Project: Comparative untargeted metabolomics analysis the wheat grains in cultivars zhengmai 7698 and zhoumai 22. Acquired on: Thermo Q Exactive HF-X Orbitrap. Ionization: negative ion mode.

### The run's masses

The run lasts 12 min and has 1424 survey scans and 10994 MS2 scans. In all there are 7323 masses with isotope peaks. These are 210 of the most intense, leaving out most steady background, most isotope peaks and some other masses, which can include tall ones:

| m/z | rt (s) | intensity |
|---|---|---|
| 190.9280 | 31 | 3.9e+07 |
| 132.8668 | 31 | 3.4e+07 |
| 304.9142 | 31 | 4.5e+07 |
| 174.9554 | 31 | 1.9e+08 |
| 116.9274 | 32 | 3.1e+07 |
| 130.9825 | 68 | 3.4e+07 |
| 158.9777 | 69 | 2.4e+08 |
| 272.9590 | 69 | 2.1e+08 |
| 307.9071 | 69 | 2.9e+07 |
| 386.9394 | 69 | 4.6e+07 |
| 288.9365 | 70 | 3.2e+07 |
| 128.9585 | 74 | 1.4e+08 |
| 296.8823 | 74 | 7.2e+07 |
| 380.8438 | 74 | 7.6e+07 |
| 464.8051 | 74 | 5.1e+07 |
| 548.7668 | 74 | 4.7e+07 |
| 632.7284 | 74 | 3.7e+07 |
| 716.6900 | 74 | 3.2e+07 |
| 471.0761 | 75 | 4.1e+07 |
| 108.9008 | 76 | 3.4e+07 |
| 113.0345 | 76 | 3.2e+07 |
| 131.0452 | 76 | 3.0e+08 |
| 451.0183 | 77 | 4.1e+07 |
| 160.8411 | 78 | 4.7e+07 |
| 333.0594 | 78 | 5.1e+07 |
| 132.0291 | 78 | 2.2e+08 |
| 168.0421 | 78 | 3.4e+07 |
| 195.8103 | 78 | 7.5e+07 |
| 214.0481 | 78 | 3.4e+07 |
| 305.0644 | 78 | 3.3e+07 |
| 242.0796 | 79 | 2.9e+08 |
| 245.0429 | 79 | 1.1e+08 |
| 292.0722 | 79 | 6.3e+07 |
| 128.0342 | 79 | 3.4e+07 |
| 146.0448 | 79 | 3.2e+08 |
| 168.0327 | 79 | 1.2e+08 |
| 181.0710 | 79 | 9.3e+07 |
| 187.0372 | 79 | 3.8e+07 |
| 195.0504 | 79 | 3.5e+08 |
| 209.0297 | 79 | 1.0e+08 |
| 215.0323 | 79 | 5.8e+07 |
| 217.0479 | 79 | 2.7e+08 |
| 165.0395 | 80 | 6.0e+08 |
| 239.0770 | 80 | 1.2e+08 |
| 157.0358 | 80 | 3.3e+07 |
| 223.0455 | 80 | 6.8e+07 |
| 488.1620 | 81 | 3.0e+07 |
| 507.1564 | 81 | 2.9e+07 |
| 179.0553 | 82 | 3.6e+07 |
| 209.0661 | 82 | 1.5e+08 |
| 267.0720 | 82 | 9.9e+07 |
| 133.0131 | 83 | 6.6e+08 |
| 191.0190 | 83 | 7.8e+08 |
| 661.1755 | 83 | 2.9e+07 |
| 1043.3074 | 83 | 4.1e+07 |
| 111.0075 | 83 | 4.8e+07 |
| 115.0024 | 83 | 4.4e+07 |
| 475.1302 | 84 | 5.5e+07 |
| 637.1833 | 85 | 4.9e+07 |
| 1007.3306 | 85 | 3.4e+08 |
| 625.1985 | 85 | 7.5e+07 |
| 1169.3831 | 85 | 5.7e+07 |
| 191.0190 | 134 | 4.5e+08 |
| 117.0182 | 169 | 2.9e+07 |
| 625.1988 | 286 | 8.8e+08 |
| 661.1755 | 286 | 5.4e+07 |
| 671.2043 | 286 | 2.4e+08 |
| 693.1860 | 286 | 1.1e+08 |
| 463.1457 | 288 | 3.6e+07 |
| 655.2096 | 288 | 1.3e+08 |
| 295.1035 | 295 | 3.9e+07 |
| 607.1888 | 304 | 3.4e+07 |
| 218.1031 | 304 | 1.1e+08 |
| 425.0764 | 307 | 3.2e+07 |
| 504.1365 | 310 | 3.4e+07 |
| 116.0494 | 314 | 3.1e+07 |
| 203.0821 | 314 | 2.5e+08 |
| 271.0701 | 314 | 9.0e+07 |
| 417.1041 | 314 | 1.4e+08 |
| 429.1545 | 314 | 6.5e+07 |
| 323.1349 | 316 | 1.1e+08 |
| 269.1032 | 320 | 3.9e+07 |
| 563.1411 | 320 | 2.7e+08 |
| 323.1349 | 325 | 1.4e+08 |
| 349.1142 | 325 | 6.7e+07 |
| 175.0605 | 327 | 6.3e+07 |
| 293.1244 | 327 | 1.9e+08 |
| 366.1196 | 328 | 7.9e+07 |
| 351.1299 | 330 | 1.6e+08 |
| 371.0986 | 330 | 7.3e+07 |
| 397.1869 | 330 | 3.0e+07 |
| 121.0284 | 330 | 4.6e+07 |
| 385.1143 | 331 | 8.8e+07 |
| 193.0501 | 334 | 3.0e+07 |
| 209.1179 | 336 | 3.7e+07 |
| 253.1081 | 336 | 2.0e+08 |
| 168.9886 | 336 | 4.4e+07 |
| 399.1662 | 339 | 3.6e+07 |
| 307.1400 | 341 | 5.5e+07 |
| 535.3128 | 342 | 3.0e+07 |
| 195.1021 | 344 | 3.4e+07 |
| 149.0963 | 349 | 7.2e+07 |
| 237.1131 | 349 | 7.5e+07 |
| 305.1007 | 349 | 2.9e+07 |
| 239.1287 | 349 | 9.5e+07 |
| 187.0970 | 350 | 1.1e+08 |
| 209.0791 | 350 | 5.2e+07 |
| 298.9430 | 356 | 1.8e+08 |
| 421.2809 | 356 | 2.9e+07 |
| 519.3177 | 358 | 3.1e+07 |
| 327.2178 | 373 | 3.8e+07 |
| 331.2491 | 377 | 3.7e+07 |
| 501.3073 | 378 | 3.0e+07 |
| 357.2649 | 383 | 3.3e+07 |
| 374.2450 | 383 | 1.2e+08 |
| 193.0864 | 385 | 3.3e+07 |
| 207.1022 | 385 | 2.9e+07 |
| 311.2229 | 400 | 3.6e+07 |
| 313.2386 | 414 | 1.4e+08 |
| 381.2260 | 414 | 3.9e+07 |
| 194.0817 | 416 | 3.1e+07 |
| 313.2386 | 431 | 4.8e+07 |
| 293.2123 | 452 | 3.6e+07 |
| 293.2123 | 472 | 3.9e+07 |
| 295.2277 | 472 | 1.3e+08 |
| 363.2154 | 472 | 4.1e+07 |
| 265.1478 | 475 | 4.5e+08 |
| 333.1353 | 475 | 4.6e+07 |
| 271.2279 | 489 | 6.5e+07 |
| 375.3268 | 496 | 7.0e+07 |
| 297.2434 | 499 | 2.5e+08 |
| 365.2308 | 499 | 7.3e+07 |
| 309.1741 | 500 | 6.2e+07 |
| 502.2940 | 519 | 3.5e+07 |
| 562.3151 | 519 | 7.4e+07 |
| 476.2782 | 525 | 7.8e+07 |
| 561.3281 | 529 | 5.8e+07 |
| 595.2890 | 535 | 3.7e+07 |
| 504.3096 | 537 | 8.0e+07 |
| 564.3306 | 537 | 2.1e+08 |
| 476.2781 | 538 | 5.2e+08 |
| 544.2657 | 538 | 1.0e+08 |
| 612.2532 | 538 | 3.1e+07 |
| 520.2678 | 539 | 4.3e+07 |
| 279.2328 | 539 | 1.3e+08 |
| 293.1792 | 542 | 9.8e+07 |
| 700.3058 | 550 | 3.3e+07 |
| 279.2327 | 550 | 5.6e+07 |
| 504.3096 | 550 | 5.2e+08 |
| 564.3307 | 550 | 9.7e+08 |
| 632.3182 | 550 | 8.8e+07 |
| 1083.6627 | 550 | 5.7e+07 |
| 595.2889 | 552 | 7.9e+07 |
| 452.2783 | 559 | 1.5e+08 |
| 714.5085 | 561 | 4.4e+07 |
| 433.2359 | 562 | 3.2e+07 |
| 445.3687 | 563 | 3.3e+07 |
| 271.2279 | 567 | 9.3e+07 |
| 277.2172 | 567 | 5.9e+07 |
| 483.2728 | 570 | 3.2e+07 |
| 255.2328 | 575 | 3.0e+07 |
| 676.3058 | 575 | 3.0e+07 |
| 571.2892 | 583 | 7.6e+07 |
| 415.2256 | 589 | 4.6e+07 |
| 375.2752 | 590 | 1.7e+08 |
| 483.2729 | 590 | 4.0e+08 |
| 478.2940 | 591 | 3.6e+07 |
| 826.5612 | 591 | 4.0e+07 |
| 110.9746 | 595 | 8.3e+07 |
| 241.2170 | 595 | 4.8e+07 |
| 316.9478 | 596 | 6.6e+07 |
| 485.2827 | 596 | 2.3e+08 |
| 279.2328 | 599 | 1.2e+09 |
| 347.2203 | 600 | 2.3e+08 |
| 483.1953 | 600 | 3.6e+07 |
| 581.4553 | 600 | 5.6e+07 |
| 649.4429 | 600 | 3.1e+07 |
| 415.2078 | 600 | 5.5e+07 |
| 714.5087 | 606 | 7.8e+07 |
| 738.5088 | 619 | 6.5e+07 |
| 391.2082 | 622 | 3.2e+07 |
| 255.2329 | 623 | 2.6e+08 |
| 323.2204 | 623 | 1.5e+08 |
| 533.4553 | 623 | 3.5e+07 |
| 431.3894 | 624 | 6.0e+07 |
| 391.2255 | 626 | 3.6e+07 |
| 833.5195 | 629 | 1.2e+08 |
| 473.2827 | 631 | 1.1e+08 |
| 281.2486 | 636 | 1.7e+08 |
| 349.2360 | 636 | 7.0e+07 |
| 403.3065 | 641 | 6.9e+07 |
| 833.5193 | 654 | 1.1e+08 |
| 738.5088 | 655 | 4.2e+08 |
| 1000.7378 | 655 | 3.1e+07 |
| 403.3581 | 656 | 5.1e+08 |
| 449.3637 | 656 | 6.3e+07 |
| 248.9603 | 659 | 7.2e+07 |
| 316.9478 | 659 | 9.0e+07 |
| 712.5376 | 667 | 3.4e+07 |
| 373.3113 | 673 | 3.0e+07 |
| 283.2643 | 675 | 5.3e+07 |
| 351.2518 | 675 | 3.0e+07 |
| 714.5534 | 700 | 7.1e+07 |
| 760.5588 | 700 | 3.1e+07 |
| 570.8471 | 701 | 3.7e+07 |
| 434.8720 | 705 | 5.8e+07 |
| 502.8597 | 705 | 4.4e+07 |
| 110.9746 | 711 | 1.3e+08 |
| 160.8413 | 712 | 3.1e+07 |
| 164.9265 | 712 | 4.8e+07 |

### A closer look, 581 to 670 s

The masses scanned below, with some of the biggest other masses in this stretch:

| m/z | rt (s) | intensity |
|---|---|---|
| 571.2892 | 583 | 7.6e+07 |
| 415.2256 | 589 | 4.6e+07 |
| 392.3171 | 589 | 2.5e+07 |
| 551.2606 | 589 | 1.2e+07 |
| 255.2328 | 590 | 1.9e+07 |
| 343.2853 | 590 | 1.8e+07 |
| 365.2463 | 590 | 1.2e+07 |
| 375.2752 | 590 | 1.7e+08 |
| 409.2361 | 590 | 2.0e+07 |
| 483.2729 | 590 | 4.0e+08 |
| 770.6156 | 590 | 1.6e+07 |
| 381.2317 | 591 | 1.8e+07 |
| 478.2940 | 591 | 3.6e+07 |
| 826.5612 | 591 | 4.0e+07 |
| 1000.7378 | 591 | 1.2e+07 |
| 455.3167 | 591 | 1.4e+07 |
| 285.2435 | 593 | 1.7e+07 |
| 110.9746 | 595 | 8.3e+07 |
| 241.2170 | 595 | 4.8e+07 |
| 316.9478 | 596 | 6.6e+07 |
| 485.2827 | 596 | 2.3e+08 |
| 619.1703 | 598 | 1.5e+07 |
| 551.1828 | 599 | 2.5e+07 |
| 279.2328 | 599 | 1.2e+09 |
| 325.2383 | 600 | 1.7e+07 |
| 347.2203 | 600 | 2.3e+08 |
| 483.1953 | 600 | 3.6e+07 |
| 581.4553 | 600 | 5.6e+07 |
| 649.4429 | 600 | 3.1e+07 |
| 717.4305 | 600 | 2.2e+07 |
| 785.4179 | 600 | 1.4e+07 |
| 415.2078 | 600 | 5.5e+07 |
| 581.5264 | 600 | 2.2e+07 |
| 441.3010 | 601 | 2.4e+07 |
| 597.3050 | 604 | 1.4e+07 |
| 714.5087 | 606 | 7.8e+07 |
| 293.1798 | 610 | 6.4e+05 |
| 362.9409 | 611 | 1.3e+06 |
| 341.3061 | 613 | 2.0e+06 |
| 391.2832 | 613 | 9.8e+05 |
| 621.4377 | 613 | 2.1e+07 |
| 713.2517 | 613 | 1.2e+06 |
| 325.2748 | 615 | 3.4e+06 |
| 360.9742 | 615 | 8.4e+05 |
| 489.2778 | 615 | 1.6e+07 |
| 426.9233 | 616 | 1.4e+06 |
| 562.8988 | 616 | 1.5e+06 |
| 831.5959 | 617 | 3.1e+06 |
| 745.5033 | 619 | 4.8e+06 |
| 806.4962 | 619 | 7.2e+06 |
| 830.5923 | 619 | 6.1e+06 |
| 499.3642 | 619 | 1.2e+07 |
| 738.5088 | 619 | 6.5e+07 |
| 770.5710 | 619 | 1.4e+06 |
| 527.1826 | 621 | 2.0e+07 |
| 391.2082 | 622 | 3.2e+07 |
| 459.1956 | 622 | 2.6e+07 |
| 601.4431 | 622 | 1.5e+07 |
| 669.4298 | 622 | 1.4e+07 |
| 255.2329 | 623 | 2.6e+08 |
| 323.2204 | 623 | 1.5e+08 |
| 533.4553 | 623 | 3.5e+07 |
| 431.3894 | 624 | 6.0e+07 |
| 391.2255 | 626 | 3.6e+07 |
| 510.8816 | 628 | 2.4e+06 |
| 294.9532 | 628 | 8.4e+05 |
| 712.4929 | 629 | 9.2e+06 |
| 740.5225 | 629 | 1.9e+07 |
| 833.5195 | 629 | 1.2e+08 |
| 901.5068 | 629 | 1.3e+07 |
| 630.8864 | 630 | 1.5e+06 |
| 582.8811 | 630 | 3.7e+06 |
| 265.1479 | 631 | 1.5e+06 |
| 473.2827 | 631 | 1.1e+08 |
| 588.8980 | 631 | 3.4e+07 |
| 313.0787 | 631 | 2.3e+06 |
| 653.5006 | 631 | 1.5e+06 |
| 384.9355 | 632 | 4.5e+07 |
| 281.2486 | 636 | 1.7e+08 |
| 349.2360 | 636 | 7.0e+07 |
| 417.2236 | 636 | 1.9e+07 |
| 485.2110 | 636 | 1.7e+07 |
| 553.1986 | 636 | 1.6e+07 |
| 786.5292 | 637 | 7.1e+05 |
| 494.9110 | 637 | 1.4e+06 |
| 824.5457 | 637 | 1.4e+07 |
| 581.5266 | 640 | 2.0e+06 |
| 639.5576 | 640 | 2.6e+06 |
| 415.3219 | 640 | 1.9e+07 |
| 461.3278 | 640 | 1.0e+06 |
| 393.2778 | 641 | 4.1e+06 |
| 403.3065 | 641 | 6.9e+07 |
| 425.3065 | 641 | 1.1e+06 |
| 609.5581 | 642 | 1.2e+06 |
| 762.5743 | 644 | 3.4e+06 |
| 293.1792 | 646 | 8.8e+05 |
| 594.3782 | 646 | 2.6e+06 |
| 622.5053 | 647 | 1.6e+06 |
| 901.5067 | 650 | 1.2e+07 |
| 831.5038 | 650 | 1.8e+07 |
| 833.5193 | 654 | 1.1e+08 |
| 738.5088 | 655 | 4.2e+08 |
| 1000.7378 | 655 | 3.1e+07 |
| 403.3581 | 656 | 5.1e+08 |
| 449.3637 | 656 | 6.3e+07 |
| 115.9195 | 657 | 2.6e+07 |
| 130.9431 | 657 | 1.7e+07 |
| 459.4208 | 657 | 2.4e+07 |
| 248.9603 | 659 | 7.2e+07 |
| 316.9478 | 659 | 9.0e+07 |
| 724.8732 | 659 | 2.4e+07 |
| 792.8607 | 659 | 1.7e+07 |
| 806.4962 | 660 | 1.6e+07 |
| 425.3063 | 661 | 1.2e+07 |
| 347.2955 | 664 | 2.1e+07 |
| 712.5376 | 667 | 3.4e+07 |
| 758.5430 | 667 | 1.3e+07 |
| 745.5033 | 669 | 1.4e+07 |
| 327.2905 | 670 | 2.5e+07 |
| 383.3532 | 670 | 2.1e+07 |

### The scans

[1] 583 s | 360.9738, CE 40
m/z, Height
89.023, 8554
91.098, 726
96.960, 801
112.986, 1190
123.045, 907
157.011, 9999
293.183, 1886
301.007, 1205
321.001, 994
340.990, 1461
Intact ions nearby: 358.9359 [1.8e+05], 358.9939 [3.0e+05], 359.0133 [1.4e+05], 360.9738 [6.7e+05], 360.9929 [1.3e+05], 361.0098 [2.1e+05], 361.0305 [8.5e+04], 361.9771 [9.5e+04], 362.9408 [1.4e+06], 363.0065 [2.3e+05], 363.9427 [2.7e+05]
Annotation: Unassigned.

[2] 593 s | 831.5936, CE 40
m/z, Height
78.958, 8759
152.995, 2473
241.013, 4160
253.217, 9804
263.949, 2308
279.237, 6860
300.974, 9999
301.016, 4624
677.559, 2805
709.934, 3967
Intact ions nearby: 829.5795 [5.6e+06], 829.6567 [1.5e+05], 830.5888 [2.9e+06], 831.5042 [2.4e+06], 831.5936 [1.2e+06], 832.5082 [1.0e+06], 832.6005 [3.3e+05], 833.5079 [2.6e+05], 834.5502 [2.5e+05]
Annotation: Ion formula probably C45H85NO10P-. The selected precursor is its M+1 isotope peak. The spectrum may be mixed.

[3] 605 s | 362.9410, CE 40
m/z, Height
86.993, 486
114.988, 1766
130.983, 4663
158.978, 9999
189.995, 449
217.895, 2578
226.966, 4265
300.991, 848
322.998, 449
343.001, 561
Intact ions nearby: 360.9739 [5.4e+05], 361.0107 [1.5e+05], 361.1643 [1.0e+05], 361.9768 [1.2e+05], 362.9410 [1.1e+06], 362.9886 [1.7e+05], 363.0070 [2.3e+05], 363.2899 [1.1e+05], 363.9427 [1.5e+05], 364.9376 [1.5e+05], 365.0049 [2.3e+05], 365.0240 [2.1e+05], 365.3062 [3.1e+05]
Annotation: Reads as inorganic or metal-containing ion. Confidence 0.80.

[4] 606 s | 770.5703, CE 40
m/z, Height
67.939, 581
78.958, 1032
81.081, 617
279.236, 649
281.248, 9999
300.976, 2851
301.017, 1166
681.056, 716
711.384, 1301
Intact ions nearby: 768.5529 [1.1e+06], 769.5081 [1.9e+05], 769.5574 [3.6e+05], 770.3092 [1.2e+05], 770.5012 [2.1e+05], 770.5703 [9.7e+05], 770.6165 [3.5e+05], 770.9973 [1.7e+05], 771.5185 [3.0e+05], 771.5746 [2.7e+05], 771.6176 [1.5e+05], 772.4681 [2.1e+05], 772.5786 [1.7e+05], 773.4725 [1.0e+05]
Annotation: Ion formula probably C43H81NO8P-.

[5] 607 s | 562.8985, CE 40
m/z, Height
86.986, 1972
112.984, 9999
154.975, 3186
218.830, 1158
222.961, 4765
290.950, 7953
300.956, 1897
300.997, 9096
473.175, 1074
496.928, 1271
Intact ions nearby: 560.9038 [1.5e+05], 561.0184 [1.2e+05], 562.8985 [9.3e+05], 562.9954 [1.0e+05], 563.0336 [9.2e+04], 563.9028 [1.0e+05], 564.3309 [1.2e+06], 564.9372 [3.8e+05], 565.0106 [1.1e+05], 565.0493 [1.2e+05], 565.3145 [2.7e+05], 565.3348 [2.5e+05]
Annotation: Reads as inorganic or metal-containing ion. Confidence 0.80.

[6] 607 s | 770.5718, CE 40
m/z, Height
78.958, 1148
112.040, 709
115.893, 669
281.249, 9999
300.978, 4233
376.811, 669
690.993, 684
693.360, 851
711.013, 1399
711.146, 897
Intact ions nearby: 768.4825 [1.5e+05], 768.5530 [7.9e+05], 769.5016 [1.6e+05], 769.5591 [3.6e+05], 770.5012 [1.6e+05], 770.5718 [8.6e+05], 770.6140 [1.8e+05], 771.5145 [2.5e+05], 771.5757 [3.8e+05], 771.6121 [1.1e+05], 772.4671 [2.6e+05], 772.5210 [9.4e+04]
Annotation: Ion formula probably C43H81NO8P-.

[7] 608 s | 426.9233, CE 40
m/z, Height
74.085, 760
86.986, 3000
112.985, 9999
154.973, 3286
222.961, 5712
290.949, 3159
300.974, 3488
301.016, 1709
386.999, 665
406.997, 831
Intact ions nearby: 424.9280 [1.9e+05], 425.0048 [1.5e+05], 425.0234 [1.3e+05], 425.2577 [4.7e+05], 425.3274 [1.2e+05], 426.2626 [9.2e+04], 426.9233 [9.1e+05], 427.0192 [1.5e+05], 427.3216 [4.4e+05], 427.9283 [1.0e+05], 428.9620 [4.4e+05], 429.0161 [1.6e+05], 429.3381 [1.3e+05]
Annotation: Reads as inorganic or metal-containing ion. Confidence 0.80.

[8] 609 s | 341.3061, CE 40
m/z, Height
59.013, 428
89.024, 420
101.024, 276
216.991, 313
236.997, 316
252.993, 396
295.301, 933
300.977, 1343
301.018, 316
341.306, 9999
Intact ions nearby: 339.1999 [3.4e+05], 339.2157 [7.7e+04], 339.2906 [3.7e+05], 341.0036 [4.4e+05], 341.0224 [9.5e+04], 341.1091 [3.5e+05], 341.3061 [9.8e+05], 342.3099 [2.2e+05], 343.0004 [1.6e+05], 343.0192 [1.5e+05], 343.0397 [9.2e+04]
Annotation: No annotation.

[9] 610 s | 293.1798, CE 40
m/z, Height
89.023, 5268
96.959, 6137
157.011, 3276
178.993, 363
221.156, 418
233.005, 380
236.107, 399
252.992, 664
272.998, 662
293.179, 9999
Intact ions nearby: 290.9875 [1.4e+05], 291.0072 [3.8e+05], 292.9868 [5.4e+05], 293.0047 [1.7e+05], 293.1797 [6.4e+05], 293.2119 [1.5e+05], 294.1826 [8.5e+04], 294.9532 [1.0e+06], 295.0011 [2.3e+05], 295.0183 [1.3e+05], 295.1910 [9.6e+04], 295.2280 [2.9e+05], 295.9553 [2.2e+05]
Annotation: Formula candidates: C14H29O4S- 0.36. The spectrum may be mixed.

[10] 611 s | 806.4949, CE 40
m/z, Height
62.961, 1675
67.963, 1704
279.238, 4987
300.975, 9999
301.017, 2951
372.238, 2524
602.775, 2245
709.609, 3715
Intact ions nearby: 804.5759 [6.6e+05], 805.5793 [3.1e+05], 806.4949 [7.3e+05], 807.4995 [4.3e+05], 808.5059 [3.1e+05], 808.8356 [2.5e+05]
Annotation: Ion formula probably C42H74NNaO10P-. This ion alone may not settle the call.

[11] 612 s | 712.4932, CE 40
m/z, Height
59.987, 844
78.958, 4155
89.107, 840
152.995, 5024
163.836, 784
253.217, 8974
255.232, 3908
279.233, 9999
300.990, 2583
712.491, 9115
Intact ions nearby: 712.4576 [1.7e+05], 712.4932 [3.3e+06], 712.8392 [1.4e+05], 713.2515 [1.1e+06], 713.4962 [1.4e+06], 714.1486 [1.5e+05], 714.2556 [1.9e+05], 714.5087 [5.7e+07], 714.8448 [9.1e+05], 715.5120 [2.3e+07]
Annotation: Ion formula probably C39H71NO8P-.

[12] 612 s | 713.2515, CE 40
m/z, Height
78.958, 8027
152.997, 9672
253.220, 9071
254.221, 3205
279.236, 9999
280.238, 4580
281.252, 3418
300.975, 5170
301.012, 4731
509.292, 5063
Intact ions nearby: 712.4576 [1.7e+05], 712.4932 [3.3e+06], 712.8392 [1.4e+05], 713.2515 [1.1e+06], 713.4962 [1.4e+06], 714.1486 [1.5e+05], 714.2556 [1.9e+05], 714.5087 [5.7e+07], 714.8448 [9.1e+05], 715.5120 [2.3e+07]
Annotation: Unassigned. The spectrum may be mixed.

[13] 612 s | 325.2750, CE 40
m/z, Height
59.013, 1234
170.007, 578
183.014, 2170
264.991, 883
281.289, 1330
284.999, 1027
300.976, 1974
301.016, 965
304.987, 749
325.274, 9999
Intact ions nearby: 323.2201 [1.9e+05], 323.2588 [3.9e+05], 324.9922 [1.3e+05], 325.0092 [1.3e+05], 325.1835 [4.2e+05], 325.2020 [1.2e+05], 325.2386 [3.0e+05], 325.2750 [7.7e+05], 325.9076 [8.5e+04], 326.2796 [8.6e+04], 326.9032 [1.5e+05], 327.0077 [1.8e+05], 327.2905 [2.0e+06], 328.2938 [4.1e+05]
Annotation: Ion formula probably C20H37O3-. The spectrum may be mixed.

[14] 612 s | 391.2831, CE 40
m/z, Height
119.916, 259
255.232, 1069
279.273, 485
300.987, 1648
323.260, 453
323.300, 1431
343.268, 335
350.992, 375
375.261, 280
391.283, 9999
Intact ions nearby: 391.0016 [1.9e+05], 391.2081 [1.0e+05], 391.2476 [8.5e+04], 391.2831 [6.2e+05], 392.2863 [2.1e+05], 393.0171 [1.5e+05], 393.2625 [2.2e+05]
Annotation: Ion formula probably C24H39O4-.

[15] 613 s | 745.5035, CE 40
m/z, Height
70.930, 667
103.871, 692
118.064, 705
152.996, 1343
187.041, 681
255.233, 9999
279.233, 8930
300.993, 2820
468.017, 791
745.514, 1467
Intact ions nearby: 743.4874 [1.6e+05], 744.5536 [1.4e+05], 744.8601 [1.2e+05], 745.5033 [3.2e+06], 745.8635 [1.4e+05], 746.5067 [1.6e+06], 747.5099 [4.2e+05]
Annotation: The ion is C40H74O10P-. A better scan would help confirm this.

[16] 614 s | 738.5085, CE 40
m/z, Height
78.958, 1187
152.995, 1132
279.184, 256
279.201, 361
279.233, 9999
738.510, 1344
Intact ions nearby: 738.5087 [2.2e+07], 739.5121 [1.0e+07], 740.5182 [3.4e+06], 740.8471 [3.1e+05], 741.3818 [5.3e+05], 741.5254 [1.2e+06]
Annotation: Ion formula probably C41H73NO8P-. A better scan would help confirm this.

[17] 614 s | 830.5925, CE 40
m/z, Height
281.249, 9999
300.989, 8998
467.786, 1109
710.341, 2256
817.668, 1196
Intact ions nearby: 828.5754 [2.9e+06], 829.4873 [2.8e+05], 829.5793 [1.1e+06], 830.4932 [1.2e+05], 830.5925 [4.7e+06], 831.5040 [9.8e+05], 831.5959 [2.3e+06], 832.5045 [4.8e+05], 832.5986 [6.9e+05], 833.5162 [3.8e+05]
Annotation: Ion formula probably C45H85NO10P-.

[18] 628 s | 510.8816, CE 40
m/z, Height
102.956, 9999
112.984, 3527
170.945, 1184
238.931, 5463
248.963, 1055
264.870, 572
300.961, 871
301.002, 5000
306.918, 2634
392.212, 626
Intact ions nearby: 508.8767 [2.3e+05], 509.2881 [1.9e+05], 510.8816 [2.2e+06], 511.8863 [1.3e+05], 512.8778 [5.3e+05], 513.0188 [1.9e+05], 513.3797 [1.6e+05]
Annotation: Reads as inorganic or metal-containing ion. Confidence 0.80.

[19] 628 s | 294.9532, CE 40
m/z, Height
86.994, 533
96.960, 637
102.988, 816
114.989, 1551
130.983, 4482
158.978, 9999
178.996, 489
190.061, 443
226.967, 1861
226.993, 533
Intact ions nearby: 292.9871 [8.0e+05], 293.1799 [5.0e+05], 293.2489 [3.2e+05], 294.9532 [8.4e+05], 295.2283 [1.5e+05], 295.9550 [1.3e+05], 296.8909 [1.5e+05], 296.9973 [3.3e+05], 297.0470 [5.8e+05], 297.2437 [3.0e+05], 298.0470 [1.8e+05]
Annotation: Reads as inorganic or metal-containing ion. Confidence 0.80.

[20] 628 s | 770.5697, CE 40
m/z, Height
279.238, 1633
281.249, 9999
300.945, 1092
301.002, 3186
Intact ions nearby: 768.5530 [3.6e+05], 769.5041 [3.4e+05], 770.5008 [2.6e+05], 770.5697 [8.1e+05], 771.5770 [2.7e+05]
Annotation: Ion formula probably C43H81NO8P-.

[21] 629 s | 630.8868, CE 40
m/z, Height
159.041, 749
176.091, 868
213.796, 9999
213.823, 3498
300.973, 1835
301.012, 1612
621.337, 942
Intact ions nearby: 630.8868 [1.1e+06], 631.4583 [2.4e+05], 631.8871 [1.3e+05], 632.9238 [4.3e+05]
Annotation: Reads as inorganic or metal-containing ion. Confidence 0.65.

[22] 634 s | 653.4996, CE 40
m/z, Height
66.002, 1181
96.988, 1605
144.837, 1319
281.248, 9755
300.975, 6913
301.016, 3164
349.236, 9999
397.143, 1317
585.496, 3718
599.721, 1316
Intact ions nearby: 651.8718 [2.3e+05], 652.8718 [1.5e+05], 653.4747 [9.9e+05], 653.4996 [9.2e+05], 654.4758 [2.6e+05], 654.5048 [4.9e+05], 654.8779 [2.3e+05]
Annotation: Ion formula probably C38H69O8-. The spectrum may be mixed.

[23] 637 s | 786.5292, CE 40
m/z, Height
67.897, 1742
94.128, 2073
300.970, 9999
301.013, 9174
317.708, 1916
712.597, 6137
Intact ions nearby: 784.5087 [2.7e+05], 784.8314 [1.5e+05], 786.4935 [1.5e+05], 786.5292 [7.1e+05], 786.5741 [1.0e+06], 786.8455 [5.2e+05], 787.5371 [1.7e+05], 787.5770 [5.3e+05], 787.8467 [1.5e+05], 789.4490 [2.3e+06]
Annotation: Ion formula probably C42H77NO10P-. Much of the strong signal is not assigned to this ion. The spectrum may be mixed.

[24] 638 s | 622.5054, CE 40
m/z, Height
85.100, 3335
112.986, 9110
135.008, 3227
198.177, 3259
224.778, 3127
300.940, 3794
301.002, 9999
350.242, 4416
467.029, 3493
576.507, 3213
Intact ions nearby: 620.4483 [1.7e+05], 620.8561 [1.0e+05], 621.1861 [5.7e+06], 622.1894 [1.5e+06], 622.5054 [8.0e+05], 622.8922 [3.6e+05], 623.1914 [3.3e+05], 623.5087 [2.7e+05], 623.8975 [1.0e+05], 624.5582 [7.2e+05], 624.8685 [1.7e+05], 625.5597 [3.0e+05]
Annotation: Reads as inorganic or metal-containing ion. A better scan would help confirm this. Confidence 0.78. The spectrum may be mixed.

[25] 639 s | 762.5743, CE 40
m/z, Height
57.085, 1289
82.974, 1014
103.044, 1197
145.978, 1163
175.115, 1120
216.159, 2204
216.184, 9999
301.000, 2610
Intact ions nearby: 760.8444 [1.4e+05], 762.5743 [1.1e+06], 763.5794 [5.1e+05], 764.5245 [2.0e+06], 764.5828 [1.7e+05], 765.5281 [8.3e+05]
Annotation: Ion formula probably C41H80NO11-. This ion alone may not settle the call. Much of the strong signal is not assigned to this ion.

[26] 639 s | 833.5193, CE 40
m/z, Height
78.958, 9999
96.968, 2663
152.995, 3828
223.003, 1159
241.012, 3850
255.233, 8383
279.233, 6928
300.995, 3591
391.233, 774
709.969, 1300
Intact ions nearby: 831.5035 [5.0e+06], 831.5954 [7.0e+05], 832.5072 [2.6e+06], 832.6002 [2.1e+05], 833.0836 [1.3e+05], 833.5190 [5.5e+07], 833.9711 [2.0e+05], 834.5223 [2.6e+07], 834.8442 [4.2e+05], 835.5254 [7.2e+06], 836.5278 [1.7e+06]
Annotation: C43H78O13P-; most likely C43H79O13P as [M-H]-. No structure assigned. Confidence 0.97. Likely class: Glycerophospholipids.
Peak assignments: 78.958 O3P- | 96.968 H2O4P- | 152.995 C3H6O5P- | 300.995 C7H10O11P-

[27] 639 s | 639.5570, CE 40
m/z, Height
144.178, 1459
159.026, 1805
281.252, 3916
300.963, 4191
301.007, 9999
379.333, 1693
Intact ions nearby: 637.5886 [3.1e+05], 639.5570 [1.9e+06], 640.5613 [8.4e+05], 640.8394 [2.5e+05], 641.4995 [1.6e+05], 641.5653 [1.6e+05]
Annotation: Ion formula probably C39H75O6-. Much of the strong signal is not assigned to this ion.

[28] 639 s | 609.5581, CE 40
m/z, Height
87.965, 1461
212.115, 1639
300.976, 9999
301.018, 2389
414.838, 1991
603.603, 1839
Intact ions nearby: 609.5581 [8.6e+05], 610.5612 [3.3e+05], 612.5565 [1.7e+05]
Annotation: Reads as inorganic or metal-containing ion. Confidence 0.65.

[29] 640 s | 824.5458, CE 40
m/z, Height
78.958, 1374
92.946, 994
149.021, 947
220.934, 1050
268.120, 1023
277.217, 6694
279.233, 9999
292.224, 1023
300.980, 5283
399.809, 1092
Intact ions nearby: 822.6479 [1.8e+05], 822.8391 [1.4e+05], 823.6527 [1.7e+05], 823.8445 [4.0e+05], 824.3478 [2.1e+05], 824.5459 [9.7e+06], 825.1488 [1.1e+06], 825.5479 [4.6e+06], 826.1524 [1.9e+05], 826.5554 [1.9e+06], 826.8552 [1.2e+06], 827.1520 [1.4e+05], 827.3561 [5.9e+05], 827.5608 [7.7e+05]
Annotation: The ion is C45H79NO10P-. A better scan would help confirm this.

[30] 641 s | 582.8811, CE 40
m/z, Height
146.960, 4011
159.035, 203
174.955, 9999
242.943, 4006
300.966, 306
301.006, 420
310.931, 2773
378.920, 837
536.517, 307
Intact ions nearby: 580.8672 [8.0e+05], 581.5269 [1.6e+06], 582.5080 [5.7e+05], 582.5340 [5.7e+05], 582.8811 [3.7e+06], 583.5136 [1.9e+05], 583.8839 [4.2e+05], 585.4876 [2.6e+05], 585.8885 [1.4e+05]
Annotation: Reads as inorganic or metal-containing ion. Confidence 0.80.

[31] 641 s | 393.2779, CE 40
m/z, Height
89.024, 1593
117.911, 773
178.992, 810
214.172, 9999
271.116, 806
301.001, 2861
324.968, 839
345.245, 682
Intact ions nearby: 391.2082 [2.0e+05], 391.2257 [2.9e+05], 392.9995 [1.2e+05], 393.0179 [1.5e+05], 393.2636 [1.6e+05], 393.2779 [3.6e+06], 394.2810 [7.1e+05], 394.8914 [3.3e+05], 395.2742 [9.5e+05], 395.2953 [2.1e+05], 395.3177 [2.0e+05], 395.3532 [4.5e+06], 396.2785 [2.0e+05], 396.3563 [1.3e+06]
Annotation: The ion is C25H38NaO2-. This ion alone may not settle the call.

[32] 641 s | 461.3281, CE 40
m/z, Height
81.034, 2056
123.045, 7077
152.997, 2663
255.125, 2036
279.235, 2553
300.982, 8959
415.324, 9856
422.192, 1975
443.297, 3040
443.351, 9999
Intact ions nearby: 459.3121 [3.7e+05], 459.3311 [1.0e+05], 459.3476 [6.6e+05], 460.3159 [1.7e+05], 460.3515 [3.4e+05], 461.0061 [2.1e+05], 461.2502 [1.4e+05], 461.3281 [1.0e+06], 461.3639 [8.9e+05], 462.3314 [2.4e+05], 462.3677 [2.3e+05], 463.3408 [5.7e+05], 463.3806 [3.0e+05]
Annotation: Ion formula probably C28H45O5-. The spectrum may be mixed.

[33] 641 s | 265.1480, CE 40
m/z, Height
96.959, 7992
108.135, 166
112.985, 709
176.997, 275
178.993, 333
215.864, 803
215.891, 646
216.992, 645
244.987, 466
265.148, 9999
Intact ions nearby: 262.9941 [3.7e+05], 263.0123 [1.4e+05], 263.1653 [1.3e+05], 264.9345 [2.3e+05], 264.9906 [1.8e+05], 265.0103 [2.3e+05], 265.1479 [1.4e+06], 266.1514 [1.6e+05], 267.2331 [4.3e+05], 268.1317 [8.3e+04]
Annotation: Formula candidates: C12H25O4S- 0.13.

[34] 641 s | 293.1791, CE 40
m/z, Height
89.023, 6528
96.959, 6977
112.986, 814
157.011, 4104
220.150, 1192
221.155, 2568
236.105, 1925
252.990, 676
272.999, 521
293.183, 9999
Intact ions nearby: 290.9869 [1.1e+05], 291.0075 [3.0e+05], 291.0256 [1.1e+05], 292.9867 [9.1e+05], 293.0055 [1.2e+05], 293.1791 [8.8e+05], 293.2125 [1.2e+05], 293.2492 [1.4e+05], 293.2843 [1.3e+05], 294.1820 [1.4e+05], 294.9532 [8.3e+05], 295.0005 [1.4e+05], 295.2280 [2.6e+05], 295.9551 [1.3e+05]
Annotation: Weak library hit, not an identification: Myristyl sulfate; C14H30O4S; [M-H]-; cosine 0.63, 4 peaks. Formula candidates: C14H29O4S- 0.50. The spectrum may be mixed.

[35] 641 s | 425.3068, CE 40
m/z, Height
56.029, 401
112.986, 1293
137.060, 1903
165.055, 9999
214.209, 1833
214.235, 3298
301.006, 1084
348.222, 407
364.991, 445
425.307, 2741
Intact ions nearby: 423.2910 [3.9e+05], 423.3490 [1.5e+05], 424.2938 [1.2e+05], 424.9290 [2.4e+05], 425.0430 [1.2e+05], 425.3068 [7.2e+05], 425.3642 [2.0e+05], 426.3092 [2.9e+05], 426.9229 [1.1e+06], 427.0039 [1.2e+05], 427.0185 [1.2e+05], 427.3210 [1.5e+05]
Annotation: C28H41O3-; most likely C28H42O3 as [M-H]-. No structure assigned. Confidence 0.90. Likely class: Prenol lipids.
Possible structures for C28H42O3 [M-H]- (probability): CC(C)=CCCC(C)=CCCC(C)=CCCC1(C)CCc2c(C)c(C)c(O)c(O)c2O1: 10% | CC(C)=CCCC(C)=CCCC(C)=CCCC1(C)CCc2c(CO)c(O)cc(C)c2O1: 7% | CC(C)=CCCC(C)=CCCC(C)=CCCC1(C)CCc2cc(O)c(CO)c(C)c2O1: 6% | CC(C)=CCCC(C)=CCCC(C)=CCCC1(C)CC(O)c2cc(O)c(C)c(C)c2O1: 5% | other: 72%
Peak assignments: 137.060 C8H9O2- | 165.055 C9H9O3- | 425.307 C28H41O3- precursor

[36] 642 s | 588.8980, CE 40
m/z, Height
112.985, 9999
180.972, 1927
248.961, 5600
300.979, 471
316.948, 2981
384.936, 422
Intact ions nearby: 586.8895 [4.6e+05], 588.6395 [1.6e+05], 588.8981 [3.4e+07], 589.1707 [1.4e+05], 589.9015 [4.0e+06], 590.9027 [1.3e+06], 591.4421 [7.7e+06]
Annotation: Reads as inorganic or metal-containing ion. Confidence 0.80.

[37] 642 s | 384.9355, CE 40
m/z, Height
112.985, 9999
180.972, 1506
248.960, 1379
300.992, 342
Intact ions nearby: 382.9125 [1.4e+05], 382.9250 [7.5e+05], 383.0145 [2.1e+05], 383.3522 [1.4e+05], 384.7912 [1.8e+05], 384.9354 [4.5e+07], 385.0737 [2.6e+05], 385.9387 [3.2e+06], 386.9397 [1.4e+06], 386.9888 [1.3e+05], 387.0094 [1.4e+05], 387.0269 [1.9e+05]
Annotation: Likely salt cluster ion: C6O6F9Na2-. Confidence 0.96.

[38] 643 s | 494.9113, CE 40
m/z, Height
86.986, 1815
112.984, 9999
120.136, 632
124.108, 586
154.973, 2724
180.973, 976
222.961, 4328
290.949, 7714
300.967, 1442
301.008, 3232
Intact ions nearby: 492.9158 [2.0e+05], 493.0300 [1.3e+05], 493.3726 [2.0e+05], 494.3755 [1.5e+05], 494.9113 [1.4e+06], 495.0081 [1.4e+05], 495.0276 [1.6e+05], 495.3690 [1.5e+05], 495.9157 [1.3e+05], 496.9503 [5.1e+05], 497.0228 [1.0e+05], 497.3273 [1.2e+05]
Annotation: Reads as inorganic or metal-containing ion. Confidence 0.80.

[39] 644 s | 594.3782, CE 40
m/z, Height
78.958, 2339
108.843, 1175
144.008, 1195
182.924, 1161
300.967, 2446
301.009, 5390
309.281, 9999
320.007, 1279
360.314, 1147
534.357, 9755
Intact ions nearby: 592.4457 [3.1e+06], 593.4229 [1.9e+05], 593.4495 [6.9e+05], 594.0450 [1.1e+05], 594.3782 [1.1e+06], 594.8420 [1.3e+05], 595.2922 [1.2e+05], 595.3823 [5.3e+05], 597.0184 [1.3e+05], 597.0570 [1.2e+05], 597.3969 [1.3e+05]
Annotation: The ion is C29H57NO9P-. A better scan would help confirm this.

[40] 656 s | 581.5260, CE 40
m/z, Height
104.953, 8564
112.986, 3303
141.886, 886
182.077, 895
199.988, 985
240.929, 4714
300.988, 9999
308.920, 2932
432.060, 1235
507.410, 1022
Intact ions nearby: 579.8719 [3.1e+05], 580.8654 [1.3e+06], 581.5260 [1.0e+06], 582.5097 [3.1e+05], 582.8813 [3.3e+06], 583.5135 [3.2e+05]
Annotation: Reads as inorganic or metal-containing ion. Confidence 0.80. The spectrum may be mixed.

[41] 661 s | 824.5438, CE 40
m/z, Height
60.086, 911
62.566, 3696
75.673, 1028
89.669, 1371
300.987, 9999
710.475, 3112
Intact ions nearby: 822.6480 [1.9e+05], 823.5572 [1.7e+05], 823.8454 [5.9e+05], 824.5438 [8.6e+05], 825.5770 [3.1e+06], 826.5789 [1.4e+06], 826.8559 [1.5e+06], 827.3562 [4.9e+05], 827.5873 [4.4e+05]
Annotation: The ion is C45H79NO10P-. A better scan would help confirm this.

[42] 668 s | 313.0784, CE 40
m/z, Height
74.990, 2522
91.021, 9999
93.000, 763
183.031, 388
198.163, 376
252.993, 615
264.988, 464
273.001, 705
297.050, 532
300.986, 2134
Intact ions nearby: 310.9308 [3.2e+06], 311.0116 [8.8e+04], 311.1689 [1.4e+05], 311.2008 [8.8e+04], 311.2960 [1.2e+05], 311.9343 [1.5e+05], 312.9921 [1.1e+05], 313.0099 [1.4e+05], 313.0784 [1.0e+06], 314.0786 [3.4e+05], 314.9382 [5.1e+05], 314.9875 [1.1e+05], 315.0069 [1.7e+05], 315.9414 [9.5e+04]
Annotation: Formula candidates: C11H21O6S2- 0.08; C14H18ClN2O2S- 0.08.

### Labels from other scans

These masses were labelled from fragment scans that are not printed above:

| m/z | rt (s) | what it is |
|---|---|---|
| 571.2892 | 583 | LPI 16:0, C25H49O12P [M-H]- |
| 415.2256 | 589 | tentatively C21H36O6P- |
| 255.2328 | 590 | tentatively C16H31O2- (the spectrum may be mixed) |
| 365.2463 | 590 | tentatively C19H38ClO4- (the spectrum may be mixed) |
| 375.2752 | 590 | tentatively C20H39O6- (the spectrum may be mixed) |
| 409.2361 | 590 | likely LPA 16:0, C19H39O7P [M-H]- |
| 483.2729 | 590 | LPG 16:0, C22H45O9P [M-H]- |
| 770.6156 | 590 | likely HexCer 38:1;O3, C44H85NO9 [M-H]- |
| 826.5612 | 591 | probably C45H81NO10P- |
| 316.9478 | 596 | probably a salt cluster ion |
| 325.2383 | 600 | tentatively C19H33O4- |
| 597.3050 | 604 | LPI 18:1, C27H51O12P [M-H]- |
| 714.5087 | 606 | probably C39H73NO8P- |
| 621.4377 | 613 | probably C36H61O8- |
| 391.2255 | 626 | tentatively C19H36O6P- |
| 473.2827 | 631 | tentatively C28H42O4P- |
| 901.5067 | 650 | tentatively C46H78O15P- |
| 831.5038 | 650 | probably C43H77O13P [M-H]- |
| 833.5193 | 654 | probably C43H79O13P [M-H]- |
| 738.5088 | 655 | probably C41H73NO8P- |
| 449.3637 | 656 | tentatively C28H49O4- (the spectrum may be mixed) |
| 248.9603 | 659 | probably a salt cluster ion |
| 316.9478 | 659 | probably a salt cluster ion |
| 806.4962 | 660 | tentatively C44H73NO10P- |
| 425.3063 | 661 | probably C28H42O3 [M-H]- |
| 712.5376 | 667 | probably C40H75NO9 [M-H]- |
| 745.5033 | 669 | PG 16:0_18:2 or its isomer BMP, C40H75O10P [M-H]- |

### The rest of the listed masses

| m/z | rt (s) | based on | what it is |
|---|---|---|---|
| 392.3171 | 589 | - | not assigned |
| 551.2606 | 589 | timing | probably [M-H+HCOONa]- of the molecule that gives 483.2729 (LPG 16:0) |
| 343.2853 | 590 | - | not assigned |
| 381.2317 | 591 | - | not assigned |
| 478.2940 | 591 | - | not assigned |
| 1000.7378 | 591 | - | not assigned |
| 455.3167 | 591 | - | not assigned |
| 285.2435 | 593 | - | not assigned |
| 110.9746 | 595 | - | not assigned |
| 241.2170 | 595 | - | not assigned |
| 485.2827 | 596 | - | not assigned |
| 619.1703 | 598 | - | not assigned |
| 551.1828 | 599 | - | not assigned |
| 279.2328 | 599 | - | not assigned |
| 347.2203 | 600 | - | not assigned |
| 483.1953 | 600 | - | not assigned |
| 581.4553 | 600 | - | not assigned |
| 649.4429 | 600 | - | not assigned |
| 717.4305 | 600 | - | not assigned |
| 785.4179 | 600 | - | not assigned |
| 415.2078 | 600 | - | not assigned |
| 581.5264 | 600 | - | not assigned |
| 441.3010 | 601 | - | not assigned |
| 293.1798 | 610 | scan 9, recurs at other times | not assigned (perhaps background, or a peak's tail) |
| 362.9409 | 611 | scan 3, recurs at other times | probably an inorganic or metal-containing ion (perhaps background, or a peak's tail) |
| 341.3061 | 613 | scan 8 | not assigned |
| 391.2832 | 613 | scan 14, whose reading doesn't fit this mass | not assigned |
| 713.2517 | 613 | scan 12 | not assigned |
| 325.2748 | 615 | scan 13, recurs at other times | tentatively C20H37O3- (the spectrum may be mixed) (perhaps background, or a peak's tail) |
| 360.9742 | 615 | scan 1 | not assigned |
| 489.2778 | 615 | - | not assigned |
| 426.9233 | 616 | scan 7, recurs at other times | probably an inorganic or metal-containing ion (perhaps background, or a peak's tail) |
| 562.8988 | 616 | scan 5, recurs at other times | probably an inorganic or metal-containing ion (perhaps background, or a peak's tail) |
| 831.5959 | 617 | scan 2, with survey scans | probably an isotope peak of 830.5923 |
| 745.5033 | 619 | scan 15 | probably C40H74O10P- |
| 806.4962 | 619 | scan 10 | tentatively C42H74NNaO10P- |
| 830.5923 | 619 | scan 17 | tentatively C45H85NO10P- |
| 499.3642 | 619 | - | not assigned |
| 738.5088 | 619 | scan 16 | tentatively C41H73NO8P- |
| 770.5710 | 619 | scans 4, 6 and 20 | tentatively C43H81NO8P- |
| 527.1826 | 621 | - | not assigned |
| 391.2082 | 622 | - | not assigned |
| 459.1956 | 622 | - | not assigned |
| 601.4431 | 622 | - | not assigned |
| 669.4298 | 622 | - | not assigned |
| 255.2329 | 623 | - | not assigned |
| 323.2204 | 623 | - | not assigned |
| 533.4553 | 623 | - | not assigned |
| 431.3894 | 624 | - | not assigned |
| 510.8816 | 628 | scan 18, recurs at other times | probably an inorganic or metal-containing ion (perhaps background, or a peak's tail) |
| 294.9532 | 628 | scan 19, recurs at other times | probably an inorganic or metal-containing ion (perhaps background, or a peak's tail) |
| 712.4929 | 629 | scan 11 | tentatively C39H71NO8P- |
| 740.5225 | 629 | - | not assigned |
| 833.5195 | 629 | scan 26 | probably C43H79O13P [M-H]- |
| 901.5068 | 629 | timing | probably [M-H+HCOONa]- of the molecule that gives 833.5195 (C43H79O13P) |
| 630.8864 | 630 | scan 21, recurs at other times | probably an inorganic or metal-containing ion (perhaps background, or a peak's tail) |
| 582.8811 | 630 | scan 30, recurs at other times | probably an inorganic or metal-containing ion (perhaps background, or a peak's tail) |
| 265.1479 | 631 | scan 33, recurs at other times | not assigned (perhaps background, or a peak's tail) |
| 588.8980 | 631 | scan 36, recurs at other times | probably an inorganic or metal-containing ion (perhaps background, or a peak's tail) |
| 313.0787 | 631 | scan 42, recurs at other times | not assigned (perhaps background, or a peak's tail) |
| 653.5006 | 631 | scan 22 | tentatively C38H69O8- (the spectrum may be mixed) |
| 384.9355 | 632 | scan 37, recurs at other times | probably a salt cluster ion (perhaps background, or a peak's tail) |
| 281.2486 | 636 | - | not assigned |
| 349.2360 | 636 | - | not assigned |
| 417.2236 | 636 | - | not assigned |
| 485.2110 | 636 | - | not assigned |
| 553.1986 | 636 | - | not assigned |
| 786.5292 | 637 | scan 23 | tentatively C42H77NO10P- (the spectrum may be mixed) |
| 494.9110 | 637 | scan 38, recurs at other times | probably an inorganic or metal-containing ion (perhaps background, or a peak's tail) |
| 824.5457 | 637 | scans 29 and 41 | probably C45H79NO10P- |
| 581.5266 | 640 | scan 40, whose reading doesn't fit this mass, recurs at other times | not assigned (perhaps background, or a peak's tail) |
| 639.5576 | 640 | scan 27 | tentatively C39H75O6- (the spectrum may be mixed) |
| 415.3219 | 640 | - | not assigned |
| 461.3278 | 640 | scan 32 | tentatively C28H45O5- (the spectrum may be mixed) |
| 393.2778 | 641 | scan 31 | probably C25H38NaO2- |
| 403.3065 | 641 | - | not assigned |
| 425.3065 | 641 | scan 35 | probably C28H42O3 [M-H]- |
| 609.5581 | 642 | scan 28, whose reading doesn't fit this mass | not assigned |
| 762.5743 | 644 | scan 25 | tentatively C41H80NO11- (the spectrum may be mixed) |
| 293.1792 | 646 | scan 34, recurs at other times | not assigned (perhaps background, or a peak's tail) |
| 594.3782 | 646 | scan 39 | probably C29H57NO9P- |
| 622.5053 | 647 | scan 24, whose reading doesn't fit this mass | not assigned |
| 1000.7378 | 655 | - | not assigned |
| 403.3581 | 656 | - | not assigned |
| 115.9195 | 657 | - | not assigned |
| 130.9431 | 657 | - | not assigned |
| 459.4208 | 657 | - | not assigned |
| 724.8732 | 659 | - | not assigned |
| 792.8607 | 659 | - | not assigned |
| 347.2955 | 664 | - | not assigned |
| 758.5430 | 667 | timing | probably [M+HCOO]- of the molecule that gives 712.5376 (C40H75NO9) |
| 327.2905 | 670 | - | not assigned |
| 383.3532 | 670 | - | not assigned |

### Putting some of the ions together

- At 590 s, 2 masses probably come from one molecule, LPG 16:0 (C22H45O9P): 483.2729 [M-H]- and 551.2606 [M-H+HCOONa]-.
- At 629 s, 2 masses probably come from one molecule, C43H79O13P: 833.5195 [M-H]- and 901.5068 [M-H+HCOONa]-.
- At 667 s, 2 masses probably come from one molecule, C40H75NO9: 712.5376 [M-H]- and 758.5430 [M+HCOO]-.